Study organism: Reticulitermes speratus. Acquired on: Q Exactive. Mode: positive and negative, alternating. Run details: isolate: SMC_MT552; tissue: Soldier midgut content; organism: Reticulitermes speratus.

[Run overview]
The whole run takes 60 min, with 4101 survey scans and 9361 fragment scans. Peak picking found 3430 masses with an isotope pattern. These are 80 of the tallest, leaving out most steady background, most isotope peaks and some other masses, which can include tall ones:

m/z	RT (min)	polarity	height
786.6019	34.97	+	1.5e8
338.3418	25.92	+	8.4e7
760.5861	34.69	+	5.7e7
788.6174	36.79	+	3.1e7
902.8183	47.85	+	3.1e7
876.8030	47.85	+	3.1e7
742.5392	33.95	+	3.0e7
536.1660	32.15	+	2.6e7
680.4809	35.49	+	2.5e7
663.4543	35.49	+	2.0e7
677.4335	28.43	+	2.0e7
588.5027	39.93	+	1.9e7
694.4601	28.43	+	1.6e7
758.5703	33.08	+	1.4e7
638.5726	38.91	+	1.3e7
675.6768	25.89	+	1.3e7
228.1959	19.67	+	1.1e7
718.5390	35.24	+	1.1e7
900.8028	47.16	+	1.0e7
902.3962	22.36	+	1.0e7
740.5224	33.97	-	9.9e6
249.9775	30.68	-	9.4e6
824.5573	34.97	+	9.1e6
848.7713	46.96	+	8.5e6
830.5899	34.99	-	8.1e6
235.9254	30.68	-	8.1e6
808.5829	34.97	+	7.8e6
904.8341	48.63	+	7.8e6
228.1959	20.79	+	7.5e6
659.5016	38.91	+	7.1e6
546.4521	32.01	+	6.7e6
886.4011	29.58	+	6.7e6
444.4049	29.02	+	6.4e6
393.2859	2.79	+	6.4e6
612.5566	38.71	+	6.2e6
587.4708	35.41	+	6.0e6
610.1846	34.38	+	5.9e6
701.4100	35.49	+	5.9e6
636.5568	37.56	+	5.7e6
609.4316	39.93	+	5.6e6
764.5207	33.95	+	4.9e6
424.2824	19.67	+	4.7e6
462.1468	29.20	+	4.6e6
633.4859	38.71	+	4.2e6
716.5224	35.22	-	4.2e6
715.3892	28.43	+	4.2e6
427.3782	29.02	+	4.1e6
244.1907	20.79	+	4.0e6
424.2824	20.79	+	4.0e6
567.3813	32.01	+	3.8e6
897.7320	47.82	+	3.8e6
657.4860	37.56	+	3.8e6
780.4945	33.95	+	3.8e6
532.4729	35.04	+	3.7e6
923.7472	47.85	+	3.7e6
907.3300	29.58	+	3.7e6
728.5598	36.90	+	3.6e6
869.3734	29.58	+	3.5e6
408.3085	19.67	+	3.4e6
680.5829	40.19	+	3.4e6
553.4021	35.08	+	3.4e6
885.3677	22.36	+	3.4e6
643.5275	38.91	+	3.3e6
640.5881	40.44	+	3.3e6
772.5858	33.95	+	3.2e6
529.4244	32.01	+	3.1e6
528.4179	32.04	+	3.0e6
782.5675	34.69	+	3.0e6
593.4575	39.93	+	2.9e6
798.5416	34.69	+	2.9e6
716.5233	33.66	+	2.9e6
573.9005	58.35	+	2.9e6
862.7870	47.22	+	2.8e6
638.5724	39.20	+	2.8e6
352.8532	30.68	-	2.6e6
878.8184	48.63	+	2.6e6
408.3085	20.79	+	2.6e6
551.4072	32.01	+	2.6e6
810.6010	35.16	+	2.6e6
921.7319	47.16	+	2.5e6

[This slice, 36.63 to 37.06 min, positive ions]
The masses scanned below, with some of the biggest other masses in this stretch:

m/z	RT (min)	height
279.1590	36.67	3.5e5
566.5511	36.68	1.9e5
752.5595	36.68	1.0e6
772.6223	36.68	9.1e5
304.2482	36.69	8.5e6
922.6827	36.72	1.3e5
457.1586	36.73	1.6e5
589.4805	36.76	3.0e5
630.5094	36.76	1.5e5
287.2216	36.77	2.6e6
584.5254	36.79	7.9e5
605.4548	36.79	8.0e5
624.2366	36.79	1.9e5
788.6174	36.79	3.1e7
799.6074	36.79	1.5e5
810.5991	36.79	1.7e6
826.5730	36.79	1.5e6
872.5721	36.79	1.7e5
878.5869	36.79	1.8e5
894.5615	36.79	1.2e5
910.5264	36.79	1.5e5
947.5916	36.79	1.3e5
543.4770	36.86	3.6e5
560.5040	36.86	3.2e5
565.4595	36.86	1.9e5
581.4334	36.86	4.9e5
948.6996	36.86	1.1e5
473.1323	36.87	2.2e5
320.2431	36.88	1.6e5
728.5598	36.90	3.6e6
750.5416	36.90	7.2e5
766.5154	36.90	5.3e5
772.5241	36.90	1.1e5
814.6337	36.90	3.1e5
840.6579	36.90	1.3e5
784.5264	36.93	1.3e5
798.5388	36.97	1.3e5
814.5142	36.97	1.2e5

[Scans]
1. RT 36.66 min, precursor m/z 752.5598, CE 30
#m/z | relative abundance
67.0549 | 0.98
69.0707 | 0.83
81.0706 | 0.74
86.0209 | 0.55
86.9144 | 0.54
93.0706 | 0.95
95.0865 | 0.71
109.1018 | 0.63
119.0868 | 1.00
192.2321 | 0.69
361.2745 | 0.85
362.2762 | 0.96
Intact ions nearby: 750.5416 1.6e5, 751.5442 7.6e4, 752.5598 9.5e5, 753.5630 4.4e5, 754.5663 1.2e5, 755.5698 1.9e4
Ion formula C43H79NO7P+; adduct and structure open. Likely class: Glycerophospholipids. This scan alone may not settle the call.
Peaks:
- 67.0549 C5H7+
- 69.0707 C5H9+
- 81.0706 C6H9+
- 93.0706 C7H9+
- 95.0865 C7H11+
- 109.1018 C8H13+
- 119.0868 C9H11+
- 361.2745 C23H37O3+

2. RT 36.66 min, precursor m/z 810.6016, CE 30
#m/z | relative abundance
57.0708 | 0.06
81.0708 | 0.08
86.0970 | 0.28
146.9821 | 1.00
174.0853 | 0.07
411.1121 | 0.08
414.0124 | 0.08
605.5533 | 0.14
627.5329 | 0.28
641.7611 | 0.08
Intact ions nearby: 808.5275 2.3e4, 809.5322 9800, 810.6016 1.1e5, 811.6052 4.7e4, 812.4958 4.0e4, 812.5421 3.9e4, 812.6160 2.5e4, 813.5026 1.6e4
Ion formula probably C46H85NO8P+. Some main peaks are unassigned, so the spectrum may be mixed.

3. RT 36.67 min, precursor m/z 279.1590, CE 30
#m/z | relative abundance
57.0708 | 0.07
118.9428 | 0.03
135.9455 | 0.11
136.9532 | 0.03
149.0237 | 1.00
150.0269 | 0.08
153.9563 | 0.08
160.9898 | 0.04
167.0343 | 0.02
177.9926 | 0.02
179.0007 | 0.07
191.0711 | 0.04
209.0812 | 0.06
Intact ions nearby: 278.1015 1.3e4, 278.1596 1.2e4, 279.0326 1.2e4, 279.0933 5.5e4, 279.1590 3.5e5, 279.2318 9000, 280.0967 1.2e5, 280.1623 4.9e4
C16H23O4+; most likely C16H22O4 as [M+H]+. No structure assigned. Likely class: Benzene and substituted derivatives.
Peaks:
- 57.0708 C4H9+
- 149.0237 C8H5O3+
- 209.0812 C11H13O4+ loss of C5H10

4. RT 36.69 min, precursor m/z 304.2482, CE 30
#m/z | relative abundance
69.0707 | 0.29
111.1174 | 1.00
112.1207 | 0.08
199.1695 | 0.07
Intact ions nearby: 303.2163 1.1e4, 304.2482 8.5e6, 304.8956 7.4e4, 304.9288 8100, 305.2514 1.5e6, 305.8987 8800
[M+NH4]+ of C16H30O4, probably 2,2,4-Trimethyl-1,3-pentadienol diisobutyrate, CC(C)C(=O)OCC(C)(C)C(OC(=O)C(C)C)C(C)C. Likely class: Carboxylic acids and derivatives.
Chance of each structure for C16H30O4 [M+NH4]+:
- 2,2,4-Trimethyl-1,3-pentadienol diisobutyrate, CC(C)C(=O)OCC(C)(C)C(OC(=O)C(C)C)C(C)C, p=0.87
- (3-butanoyloxy-2,2,4-trimethylpentyl) butanoate, CCCC(=O)OCC(C)(C)C(OC(=O)CCC)C(C)C, p=0.04
- not listed, p=0.09
Peaks:
- 69.0707 C5H9+
- 111.1174 C8H15+
- 199.1695 C12H23O2+

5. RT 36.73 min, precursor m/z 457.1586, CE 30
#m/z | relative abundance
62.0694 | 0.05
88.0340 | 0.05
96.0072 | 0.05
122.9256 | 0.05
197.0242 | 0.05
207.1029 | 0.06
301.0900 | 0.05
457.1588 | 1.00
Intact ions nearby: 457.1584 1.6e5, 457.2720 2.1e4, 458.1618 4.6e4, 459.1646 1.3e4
Ion formula C21H26N2NaO8+; adduct and structure open. This ion alone may not settle the call.

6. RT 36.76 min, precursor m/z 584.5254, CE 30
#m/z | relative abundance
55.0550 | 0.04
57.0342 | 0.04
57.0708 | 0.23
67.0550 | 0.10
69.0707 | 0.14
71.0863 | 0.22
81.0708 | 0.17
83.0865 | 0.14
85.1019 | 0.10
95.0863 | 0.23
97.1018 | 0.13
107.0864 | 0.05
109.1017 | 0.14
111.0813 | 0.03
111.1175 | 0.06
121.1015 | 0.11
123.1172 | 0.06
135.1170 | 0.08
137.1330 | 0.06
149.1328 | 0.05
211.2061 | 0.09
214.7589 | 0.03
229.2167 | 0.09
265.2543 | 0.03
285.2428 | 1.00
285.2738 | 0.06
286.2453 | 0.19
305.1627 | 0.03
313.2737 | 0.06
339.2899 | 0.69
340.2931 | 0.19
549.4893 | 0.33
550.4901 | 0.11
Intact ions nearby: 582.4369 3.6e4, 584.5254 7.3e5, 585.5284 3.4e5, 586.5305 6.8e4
[M+NH4]+ of DG 14:0_18:1, C35H66O5 (rule-based lipid annotation). Chain lengths come from the fragments; sn-positions and double-bond positions are open.
Peaks:
- 57.0708 C4H9+
- 67.0550 C5H7+
- 69.0707 C5H9+
- 71.0863 C5H11+
- 81.0708 C6H9+
- 83.0865 C6H11+
- 85.1019 C6H13+
- 95.0863 C7H11+
- 97.1018 C7H13+
- 107.0864 C8H11+
- 109.1017 C8H13+
- 111.1175 C8H15+
- 121.1015 C9H13+
- 123.1172 C9H15+
- 135.1170 C10H15+
- 137.1330 C10H17+
- 149.1328 C11H17+
- 211.2061 C14H27O+
- 229.2167 C14H29O2+
- 285.2428 C17H33O3+
- 313.2737 C19H37O3+
- 339.2899 C21H39O3+
- 549.4893 C35H65O4+ loss of H2O + NH3

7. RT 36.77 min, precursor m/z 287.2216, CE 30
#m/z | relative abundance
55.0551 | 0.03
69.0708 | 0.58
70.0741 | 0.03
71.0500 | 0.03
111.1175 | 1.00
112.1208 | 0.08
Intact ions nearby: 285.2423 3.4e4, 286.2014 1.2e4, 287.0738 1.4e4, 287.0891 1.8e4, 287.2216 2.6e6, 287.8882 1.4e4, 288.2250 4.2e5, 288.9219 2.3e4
2,2,4-Trimethyl-1,3-pentadienol diisobutyrate, C16H30O4, [M+H]+, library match (level 2). SMILES CC(C)C(=O)OCC(C)(C)C(OC(=O)C(C)C)C(C)C. Belongs to Organic acids and derivatives / Carboxylic acids and derivatives.
Peaks:
- 55.0551 C4H7+
- 69.0708 C5H9+
- 71.0500 C4H7O+ from *C(=O)C(C)C
- 111.1175 C8H15+

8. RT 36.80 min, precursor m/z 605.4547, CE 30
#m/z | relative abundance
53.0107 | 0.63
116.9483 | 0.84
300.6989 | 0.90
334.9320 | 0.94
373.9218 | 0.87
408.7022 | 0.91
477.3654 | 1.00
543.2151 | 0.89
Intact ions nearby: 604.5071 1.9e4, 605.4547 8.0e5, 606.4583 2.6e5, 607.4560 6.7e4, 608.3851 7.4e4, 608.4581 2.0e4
Comes out with scan 6, and the two masses fit one molecule, C35H66O5, as [M+NH4]+ there and [M+K]+ here. The ion is then C35H66KO5+.

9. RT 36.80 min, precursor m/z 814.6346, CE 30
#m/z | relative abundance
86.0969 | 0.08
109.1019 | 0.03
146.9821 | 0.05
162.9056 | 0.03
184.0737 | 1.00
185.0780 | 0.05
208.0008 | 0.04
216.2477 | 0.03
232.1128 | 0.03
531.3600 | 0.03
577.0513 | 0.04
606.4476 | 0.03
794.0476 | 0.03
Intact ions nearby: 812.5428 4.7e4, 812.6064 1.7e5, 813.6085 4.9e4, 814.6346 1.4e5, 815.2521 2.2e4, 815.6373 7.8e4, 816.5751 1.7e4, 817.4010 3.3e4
C46H89NO8P+; most likely C46H88NO8P as [M+H]+. No structure assigned. Likely class: Glycerophospholipids.
Peaks:
- 86.0969 C5H12N+
- 184.0737 C5H15NO4P+

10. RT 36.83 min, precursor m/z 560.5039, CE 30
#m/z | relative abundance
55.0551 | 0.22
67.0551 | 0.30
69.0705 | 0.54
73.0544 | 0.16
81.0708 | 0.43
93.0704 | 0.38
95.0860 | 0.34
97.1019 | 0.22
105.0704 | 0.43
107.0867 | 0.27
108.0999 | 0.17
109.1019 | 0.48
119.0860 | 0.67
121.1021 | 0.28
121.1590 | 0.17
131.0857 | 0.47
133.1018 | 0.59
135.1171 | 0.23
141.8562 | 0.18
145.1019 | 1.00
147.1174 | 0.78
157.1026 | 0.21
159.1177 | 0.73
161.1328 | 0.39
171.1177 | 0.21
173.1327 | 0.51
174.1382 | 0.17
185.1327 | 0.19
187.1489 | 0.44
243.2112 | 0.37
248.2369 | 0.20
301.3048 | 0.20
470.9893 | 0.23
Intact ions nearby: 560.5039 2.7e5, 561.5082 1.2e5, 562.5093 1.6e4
Ion formula probably C36H66NO3+.
Peaks:
- 55.0551 C4H7+
- 67.0551 C5H7+
- 69.0705 C5H9+
- 81.0708 C6H9+
- 93.0704 C7H9+
- 95.0860 C7H11+
- 97.1019 C7H13+
- 105.0704 C8H9+
- 107.0867 C8H11+
- 109.1019 C8H13+
- 119.0860 C9H11+
- 121.1021 C9H13+
- 131.0857 C10H11+
- 133.1018 C10H13+
- 135.1171 C10H15+
- 145.1019 C11H13+
- 147.1174 C11H15+
- 157.1026 C12H13+
- 159.1177 C12H15+
- 161.1328 C12H17+
- 171.1177 C13H15+
- 173.1327 C13H17+
- 185.1327 C14H17+
- 187.1489 C14H19+
- 243.2112 C18H27+

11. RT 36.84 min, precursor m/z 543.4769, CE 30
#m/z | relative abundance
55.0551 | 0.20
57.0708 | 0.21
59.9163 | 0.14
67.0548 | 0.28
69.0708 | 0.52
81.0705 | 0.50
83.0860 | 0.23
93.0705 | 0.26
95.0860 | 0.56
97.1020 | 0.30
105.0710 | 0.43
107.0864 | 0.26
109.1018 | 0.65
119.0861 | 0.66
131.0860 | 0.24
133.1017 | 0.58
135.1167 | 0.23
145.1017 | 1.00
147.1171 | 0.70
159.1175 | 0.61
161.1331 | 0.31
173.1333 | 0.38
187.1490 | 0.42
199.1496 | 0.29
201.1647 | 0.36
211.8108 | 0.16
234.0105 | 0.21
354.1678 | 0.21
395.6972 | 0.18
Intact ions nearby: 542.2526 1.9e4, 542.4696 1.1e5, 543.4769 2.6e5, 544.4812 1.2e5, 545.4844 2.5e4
Appears at about the same time as scan 10, and together they fit one molecule, C36H62O3, as [M+NH4]+ there and [M+H]+ here. Going by this scan only: Formula candidates: C36H63O3+, score 0.84. If right, neutral C36H62O3, [M+H]+. If C36H63O3+: peaks explained: 201.1647 C15H21+, 199.1496 C15H19+, 187.1490 C14H19+, 173.1333 C13H17+, 161.1331 C12H17+, 159.1175 C12H15+, 147.1171 C11H15+, 145.1017 C11H13+, 135.1167 C10H15+, 133.1017 C10H13+, 131.0860 C10H11+, 119.0861 C9H11+, 109.1018 C8H13+, 107.0864 C8H11+, 105.0710 C8H9+, 97.1020 C7H13+, 95.0860 C7H11+, 93.0705 C7H9+, 83.0860 C6H11+, 81.0705 C6H9+, 69.0708 C5H9+, 67.0548 C5H7+, 57.0708 C4H9+, 55.0551 C4H7+.

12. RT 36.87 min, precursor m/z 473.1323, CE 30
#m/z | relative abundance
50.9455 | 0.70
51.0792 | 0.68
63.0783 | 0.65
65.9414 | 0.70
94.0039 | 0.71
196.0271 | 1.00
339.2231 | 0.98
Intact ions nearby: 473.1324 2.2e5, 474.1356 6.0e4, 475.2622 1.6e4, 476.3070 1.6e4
Ion formula probably C21H26KN2O8+. This ion alone may not settle the call. Some main peaks are unassigned, so the spectrum may be mixed.

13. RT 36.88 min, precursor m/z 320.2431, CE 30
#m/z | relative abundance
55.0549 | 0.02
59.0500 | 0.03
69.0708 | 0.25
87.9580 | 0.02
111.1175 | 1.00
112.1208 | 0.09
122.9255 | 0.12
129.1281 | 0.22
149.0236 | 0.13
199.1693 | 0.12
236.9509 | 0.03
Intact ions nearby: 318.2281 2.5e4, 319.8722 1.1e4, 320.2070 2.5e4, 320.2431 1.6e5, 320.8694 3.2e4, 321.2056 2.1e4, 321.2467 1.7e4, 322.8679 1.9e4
C16H34NO5+; most likely C16H30O5 as [M+NH4]+. No structure assigned.
Peaks:
- 69.0708 C5H9+
- 111.1175 C8H15+
- 129.1281 C8H17O+
- 199.1693 C12H23O2+

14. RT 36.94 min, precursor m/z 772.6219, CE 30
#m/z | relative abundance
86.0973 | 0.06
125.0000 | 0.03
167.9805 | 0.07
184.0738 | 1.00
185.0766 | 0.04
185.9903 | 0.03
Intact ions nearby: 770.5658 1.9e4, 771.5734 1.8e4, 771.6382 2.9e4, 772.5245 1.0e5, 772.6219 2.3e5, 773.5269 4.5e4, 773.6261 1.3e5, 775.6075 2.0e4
Lipid: PC O-36:2 (C44H86NO7P, [M+H]+). Sum composition; the individual chains are not resolved.
Peaks:
- 86.0973 C5H12N+
- 184.0738 C5H15NO4P+

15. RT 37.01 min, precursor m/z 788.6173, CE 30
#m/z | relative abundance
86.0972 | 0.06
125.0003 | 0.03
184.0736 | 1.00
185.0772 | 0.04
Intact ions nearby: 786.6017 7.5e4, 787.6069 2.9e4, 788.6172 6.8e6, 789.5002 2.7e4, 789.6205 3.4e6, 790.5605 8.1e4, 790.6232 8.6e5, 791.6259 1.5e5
Fragments are those of a phosphatidylcholine. Mass fits PC 36:1, C44H86NO8P, as [M+H]+.
Peaks:
- 86.0972 C5H12N+
- 184.0736 C5H15NO4P+

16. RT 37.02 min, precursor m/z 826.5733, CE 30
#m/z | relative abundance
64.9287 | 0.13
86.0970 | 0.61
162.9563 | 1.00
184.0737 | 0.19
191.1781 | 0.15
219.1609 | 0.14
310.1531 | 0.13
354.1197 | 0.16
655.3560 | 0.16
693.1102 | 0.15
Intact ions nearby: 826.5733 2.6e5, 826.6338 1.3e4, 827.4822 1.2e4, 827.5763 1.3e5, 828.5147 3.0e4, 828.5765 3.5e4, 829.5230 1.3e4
Comes out with scan 15, and the two masses fit one molecule, C44H86NO8P, as [M+H]+ there and [M+K]+ here. Likely the lipid PC 36:1 (C44H86NO8P, [M+K]+). This ion alone may not settle the call.
Peaks:
- 86.0970 C5H12N+
- 162.9563 C2H5KO4P+

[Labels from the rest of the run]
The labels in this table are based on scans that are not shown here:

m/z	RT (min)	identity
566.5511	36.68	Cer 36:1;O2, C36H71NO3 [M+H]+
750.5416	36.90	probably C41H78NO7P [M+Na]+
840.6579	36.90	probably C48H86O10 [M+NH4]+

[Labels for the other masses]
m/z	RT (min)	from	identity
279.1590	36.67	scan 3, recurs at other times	probably C16H22O4 [M+H]+ (perhaps background, or a peak's tail)
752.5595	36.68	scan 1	probably C43H79NO7P+
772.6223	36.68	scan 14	PC O-36:2, C44H86NO7P [M+H]+
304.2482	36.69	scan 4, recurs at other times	likely 2,2,4-Trimethyl-1,3-pentadienol diisobutyrate, C16H30O4 [M+NH4]+, usually a lab contaminant (perhaps background, or a peak's tail)
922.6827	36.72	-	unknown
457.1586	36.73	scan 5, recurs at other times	probably C21H26N2NaO8+ (perhaps background, or a peak's tail)
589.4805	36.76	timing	probably [M+Na]+ of the molecule that gives 584.5254 (DG 14:0_18:1)
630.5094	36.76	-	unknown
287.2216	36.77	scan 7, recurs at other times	putatively 2,2,4-Trimethyl-1,3-pentadienol diisobutyrate, C16H30O4 [M+H]+, usually a lab contaminant (perhaps background, or a peak's tail)
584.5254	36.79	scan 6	DG 14:0_18:1, C35H66O5 [M+NH4]+
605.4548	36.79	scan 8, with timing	probably [M+K]+ of the molecule that gives 584.5254 (DG 14:0_18:1)
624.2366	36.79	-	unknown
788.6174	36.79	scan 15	PC 36:1, C44H86NO8P [M+H]+
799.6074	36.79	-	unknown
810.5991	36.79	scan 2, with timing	tentatively C46H85NO8P+ (the spectrum may be mixed), though it may just be [M+Na]+ of the molecule that gives 788.6174 (PC 36:1)
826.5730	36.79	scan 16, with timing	probably [M+K]+ of the molecule that gives 788.6174 (PC 36:1)
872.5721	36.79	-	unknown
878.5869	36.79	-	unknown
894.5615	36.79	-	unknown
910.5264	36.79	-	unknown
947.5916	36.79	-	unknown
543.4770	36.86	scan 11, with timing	probably [M+H]+ of the molecule that gives 560.5040 (tentatively C36H62O3)
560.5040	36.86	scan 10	tentatively C36H66NO3+, which with 543.4770, 565.4595 and 581.4334 fits [M+NH4]+ of C36H62O3
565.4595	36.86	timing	probably [M+Na]+ of the molecule that gives 560.5040 (tentatively C36H62O3)
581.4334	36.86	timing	probably [M+K]+ of the molecule that gives 560.5040 (tentatively C36H62O3)
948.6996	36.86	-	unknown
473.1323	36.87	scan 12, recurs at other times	tentatively C21H26KN2O8+ (the spectrum may be mixed) (perhaps background, or a peak's tail)
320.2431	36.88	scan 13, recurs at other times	probably C16H30O5 [M+NH4]+ (perhaps background, or a peak's tail)
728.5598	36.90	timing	probably [M+H]+ of the molecule that gives 750.5416 (C41H78NO7P)
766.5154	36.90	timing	probably [M+K]+ of the molecule that gives 750.5416 (C41H78NO7P)
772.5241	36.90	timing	probably [M+2Na-H]+ of the molecule that gives 750.5416 (C41H78NO7P)
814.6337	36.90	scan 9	probably C46H88NO8P [M+H]+
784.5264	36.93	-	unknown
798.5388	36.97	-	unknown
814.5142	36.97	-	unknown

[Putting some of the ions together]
- At 36.79 min, 2 masses probably come from one molecule, PC 36:1 (C44H86NO8P): 788.6174 [M+H]+ and 826.5730 [M+K]+.
- At 36.79 min, 3 masses probably come from one molecule, DG 14:0_18:1 (C35H66O5): 584.5254 [M+NH4]+, 589.4805 [M+Na]+ and 605.4548 [M+K]+.
- At 36.86 min, 4 masses probably come from one molecule, C36H62O3: 560.5040 [M+NH4]+, 543.4770 [M+H]+, 565.4595 [M+Na]+ and 581.4334 [M+K]+.
- At 36.90 min, 4 masses probably come from one molecule, C41H78NO7P: 750.5416 [M+Na]+, 728.5598 [M+H]+, 766.5154 [M+K]+ and 772.5241 [M+2Na-H]+.